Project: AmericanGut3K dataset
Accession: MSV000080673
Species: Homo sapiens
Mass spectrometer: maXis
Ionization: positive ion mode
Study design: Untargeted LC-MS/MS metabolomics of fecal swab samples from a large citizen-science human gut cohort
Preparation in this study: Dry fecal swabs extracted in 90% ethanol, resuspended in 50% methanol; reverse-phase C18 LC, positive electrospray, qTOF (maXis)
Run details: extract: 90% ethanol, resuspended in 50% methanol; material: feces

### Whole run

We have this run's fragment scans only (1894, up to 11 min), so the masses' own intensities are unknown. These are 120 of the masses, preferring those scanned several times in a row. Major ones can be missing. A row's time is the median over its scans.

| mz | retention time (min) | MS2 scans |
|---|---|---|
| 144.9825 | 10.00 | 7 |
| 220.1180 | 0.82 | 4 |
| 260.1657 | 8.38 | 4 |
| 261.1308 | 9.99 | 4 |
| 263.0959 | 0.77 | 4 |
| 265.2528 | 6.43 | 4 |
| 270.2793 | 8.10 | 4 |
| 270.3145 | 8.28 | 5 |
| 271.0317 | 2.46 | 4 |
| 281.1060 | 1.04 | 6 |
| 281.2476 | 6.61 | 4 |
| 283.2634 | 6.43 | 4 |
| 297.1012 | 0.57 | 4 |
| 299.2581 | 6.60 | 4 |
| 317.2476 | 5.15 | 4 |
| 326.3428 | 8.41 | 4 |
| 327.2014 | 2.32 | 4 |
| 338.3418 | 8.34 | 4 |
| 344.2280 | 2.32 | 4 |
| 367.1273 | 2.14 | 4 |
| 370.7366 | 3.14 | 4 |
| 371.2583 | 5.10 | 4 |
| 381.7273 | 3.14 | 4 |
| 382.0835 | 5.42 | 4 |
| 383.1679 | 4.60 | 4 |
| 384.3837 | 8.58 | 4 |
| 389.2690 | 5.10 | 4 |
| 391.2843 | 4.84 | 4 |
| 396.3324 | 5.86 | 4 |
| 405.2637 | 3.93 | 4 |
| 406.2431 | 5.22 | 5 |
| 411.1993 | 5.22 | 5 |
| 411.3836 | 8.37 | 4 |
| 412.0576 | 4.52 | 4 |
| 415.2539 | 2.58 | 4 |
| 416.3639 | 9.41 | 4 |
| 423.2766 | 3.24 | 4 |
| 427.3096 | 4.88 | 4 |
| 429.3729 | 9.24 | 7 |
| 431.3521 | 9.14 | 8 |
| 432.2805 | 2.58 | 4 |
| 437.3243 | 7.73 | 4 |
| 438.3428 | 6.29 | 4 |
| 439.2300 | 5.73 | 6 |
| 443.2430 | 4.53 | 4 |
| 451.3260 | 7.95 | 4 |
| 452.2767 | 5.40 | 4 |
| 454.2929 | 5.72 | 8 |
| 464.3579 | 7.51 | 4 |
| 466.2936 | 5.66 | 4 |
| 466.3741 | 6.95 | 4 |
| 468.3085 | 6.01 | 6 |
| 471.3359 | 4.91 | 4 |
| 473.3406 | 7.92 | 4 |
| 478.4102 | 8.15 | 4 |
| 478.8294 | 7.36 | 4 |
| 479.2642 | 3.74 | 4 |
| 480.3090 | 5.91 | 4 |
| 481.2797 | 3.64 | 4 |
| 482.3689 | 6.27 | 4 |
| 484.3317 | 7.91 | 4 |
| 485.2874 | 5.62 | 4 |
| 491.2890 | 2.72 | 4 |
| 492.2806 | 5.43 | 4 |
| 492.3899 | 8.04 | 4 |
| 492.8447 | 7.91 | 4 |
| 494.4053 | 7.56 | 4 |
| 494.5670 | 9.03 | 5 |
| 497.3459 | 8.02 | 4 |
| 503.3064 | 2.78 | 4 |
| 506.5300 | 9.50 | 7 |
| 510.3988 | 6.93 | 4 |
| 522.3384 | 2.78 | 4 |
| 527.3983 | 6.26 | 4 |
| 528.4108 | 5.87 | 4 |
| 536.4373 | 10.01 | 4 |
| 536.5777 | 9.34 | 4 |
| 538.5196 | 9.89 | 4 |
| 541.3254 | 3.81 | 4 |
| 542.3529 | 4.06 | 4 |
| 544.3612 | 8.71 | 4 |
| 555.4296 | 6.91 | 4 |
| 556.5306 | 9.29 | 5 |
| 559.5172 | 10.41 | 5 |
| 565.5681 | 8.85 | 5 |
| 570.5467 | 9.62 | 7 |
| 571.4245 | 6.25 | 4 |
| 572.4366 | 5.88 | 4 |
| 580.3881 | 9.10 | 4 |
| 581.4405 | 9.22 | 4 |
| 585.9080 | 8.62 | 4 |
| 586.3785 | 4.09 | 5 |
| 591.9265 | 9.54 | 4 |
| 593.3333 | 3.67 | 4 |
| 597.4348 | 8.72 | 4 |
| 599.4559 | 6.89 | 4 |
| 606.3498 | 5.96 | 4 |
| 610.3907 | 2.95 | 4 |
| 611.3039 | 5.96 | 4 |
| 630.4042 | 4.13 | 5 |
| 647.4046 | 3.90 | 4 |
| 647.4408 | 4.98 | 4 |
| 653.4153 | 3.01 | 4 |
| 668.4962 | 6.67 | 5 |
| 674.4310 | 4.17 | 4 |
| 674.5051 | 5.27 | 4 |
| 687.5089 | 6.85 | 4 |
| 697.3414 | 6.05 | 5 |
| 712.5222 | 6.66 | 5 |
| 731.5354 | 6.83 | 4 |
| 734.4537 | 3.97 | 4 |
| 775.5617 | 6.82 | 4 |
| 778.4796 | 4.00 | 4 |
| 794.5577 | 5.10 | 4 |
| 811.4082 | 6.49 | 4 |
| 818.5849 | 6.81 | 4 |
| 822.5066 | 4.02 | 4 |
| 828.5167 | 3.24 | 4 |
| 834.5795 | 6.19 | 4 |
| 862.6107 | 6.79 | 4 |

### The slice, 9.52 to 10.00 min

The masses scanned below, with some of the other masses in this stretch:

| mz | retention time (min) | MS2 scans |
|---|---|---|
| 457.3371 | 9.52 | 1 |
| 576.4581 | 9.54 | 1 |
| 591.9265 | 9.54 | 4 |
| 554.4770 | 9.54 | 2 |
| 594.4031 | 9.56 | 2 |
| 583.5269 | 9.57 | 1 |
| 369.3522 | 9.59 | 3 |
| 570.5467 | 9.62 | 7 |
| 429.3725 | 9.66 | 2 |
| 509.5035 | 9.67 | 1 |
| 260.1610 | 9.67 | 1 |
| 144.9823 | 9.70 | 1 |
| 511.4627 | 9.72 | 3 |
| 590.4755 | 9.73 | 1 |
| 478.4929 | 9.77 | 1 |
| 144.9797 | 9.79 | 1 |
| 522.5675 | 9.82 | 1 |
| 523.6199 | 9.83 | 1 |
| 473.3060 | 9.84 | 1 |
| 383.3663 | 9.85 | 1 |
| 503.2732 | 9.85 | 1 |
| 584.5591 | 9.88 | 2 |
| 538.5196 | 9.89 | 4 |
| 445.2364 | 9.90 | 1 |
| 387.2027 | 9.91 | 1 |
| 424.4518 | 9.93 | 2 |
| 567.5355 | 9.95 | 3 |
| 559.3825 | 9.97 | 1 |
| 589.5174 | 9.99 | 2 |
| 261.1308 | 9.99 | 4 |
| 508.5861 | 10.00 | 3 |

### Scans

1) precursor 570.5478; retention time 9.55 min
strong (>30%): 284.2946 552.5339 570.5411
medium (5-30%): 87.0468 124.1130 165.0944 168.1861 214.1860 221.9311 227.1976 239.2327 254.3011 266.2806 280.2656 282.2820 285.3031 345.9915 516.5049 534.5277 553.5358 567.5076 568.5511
Mass differences fit H2O to 552.5339, 2 H2O to 534.5277. Ion formula C35H72NO4+; adduct and structure open. A better scan would help confirm this.

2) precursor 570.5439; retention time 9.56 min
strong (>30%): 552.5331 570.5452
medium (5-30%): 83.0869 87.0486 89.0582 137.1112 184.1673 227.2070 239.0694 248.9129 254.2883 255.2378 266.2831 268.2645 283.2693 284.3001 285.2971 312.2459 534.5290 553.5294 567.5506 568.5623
Mass differences fit H2O to 552.5331. Probably Cer 35:0;O3, C35H71NO4, as [M+H]+.

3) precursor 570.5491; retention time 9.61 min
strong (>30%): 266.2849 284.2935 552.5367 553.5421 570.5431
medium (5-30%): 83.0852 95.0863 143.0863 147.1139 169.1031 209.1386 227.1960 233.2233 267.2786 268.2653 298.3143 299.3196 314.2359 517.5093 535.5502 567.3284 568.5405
Mass differences fit H2O to 552.5367. Tentatively the lipid Cer 35:0;O3 (C35H71NO4, [M+H]+). A better scan would help confirm this.

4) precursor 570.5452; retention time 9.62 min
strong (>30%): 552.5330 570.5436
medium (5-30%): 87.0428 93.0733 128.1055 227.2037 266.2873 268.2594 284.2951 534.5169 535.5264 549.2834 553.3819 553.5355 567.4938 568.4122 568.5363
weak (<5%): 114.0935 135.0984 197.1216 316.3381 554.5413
Mass differences fit H2O to 552.5330. Likely formula C35H71NO4 ([M+H]+, ion C35H72NO4+).

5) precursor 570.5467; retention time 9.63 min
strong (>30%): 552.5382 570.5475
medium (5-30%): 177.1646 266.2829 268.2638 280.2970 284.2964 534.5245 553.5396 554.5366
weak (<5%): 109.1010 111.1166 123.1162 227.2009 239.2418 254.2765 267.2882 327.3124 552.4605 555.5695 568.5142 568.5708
Mass differences fit 2 H2O to 534.5245. Ion formula C35H72NO4+; adduct and structure open. A better scan would help confirm this.

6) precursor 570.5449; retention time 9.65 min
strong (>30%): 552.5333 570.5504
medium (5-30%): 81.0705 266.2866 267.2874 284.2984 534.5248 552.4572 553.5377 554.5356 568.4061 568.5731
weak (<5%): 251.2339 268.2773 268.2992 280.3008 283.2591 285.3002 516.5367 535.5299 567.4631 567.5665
Mass differences fit H2O to 552.5333, 2 H2O to 534.5248. By mass alone: 81.0705 C6H9+.

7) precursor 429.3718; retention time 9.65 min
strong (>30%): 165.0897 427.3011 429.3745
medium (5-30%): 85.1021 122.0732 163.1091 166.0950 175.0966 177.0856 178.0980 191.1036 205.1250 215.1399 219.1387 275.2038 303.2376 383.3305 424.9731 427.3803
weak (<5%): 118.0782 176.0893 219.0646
Ion formula probably C29H49O2+.

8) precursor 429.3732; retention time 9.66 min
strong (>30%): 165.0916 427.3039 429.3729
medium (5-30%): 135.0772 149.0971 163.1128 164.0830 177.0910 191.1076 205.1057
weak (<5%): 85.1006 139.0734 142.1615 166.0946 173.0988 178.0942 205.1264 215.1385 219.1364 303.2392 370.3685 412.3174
Ion formula C29H49O2+; adduct and structure open.

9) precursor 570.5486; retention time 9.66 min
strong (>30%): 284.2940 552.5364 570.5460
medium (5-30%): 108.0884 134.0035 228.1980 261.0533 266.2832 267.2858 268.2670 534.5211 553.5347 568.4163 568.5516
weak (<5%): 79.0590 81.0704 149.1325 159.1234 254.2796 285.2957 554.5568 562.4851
Mass differences fit H2O to 552.5364. Tentatively the lipid Cer 35:0;O3 (C35H71NO4, [M+H]+).

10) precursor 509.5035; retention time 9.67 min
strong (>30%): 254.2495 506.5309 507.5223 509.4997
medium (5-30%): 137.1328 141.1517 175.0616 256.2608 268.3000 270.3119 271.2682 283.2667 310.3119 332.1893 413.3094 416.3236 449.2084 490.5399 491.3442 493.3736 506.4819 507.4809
Ion formula probably C32H65N2O2+. A better scan would help confirm this.

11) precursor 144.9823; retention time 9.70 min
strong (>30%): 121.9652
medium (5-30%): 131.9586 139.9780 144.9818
Ion formula probably C5H2N2NaS+. Some main peaks are unassigned, so the spectrum may be mixed.

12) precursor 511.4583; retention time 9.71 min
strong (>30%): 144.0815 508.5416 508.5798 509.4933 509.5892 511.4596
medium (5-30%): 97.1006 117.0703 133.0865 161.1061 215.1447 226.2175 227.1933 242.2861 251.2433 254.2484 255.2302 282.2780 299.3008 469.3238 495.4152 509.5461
Ion formula probably C34H59N2O+. A better scan would help confirm this. Some main peaks are unassigned, so the spectrum may be mixed.

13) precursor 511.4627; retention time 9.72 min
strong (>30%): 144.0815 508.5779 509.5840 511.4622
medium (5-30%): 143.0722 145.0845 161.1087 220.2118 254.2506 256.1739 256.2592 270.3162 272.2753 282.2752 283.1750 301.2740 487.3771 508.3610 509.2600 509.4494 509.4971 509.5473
Tentatively tryptamine-C24:0, CCCCCCCCCCCCCCCCCCCCCCCC(=O)NCCc1c[nH]c2ccccc12 or a related isomer (C34H58N2O, [M+H]+).

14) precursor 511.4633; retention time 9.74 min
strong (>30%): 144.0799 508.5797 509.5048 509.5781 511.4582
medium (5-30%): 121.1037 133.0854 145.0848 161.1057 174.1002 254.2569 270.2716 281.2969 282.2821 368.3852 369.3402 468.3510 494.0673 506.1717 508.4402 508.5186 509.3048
Tentatively tryptamine-C24:0, CCCCCCCCCCCCCCCCCCCCCCCC(=O)NCCc1c[nH]c2ccccc12 or a related isomer (C34H58N2O, [M+H]+). Some main peaks are unassigned, so the spectrum may be mixed.

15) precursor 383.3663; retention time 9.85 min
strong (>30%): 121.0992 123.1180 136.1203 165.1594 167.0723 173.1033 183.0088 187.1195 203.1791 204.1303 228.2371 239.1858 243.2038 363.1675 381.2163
Ion formula C28H47+; adduct and structure open. A better scan would help confirm this. Some main peaks are unassigned, so the spectrum may be mixed.

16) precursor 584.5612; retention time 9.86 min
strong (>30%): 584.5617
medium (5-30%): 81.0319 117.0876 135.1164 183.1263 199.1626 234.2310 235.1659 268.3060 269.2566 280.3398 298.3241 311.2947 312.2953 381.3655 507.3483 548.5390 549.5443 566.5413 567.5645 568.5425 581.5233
Mass differences fit 2 H2O to 548.5390. Ion formula probably C36H74NO4+.

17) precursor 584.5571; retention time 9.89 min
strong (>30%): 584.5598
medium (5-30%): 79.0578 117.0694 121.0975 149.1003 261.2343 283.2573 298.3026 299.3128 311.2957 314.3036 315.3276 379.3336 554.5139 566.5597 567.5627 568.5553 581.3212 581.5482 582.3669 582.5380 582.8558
Ion formula probably C36H74NO4+. A better scan would help confirm this.

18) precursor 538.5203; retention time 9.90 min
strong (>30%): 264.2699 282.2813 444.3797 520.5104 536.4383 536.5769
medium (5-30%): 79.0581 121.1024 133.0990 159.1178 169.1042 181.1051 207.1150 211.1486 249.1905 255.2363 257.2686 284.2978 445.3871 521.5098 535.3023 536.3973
Mass differences fit H2O to 520.5104. Ion formula C34H68NO3+; adduct and structure open. A better scan would help confirm this. Some main peaks are unassigned, so the spectrum may be mixed.

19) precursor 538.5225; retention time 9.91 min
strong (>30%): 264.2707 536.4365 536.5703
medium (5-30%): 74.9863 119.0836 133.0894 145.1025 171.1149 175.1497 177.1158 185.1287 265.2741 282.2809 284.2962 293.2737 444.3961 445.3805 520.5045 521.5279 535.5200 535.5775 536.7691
Ion formula C34H68NO3+; adduct and structure open. A better scan would help confirm this.

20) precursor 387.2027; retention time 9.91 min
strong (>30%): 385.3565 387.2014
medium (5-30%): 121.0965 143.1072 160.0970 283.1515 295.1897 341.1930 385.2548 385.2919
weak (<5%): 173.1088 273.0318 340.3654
By mass alone: 160.0970 C7H14NO3+, 143.1072 C8H15O2+, 121.0965 C4H13N2O2+.

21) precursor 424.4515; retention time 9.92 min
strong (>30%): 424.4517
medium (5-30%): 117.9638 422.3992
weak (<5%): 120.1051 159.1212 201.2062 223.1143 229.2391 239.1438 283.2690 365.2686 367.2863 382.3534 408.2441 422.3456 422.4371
Ion formula probably C28H58NO+. A better scan would help confirm this.

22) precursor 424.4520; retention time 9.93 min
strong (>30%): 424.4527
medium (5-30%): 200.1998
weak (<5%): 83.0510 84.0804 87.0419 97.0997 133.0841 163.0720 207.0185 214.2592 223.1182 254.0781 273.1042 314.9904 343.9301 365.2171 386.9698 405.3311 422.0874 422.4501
Ion formula C28H58NO+; adduct and structure open. A better scan would help confirm this.

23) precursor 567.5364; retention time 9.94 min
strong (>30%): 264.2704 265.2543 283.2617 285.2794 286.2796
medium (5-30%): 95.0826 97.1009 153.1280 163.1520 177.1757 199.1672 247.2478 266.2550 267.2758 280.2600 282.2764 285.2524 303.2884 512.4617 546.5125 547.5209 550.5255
Ion formula probably C36H71O4+. Some main peaks are unassigned, so the spectrum may be mixed.

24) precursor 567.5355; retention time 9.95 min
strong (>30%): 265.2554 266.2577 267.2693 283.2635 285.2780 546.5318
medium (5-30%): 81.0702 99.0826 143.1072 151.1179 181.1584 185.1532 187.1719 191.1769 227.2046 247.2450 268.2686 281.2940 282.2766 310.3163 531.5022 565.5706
Ion formula probably C36H71O4+. Some main peaks are unassigned, so the spectrum may be mixed.

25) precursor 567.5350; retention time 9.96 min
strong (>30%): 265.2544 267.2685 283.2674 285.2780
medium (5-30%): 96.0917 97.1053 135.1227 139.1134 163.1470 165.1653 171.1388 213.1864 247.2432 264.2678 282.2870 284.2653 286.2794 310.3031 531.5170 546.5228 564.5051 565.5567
Ion formula C36H71O4+; adduct and structure open. A better scan would help confirm this.

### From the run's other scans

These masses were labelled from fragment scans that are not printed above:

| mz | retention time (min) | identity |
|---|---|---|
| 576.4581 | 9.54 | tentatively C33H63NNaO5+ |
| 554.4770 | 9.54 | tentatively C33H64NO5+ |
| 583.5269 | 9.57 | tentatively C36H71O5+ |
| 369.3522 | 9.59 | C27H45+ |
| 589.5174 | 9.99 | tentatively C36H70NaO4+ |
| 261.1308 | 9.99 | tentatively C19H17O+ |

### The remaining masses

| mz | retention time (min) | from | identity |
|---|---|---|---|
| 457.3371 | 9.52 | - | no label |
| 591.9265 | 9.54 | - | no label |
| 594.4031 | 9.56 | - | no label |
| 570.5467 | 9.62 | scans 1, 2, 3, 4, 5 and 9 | likely Cer 35:0;O3, C35H71NO4 [M+H]+ |
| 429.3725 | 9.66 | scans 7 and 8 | tentatively C29H49O2+ |
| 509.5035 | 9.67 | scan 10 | tentatively C32H65N2O2+ |
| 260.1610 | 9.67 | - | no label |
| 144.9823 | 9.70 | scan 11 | tentatively C5H2N2NaS+ (the spectrum may be mixed) |
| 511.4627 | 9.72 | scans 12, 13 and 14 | tentatively tryptamine-C24:0 or an isomer, C34H58N2O [M+H]+ |
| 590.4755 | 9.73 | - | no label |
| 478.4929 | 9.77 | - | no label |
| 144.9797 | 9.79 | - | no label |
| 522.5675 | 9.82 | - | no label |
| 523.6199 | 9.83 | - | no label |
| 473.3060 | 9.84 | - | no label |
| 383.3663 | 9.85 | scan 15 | probably C28H47+ (the spectrum may be mixed) |
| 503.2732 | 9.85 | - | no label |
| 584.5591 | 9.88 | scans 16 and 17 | tentatively C36H74NO4+ |
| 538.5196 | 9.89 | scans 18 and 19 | probably C34H68NO3+ (the spectrum may be mixed) |
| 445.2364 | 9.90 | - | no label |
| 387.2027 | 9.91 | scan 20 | no label |
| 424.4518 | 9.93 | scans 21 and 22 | tentatively C28H58NO+ |
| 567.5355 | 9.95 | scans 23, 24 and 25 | tentatively C36H71O4+ (the spectrum may be mixed) |
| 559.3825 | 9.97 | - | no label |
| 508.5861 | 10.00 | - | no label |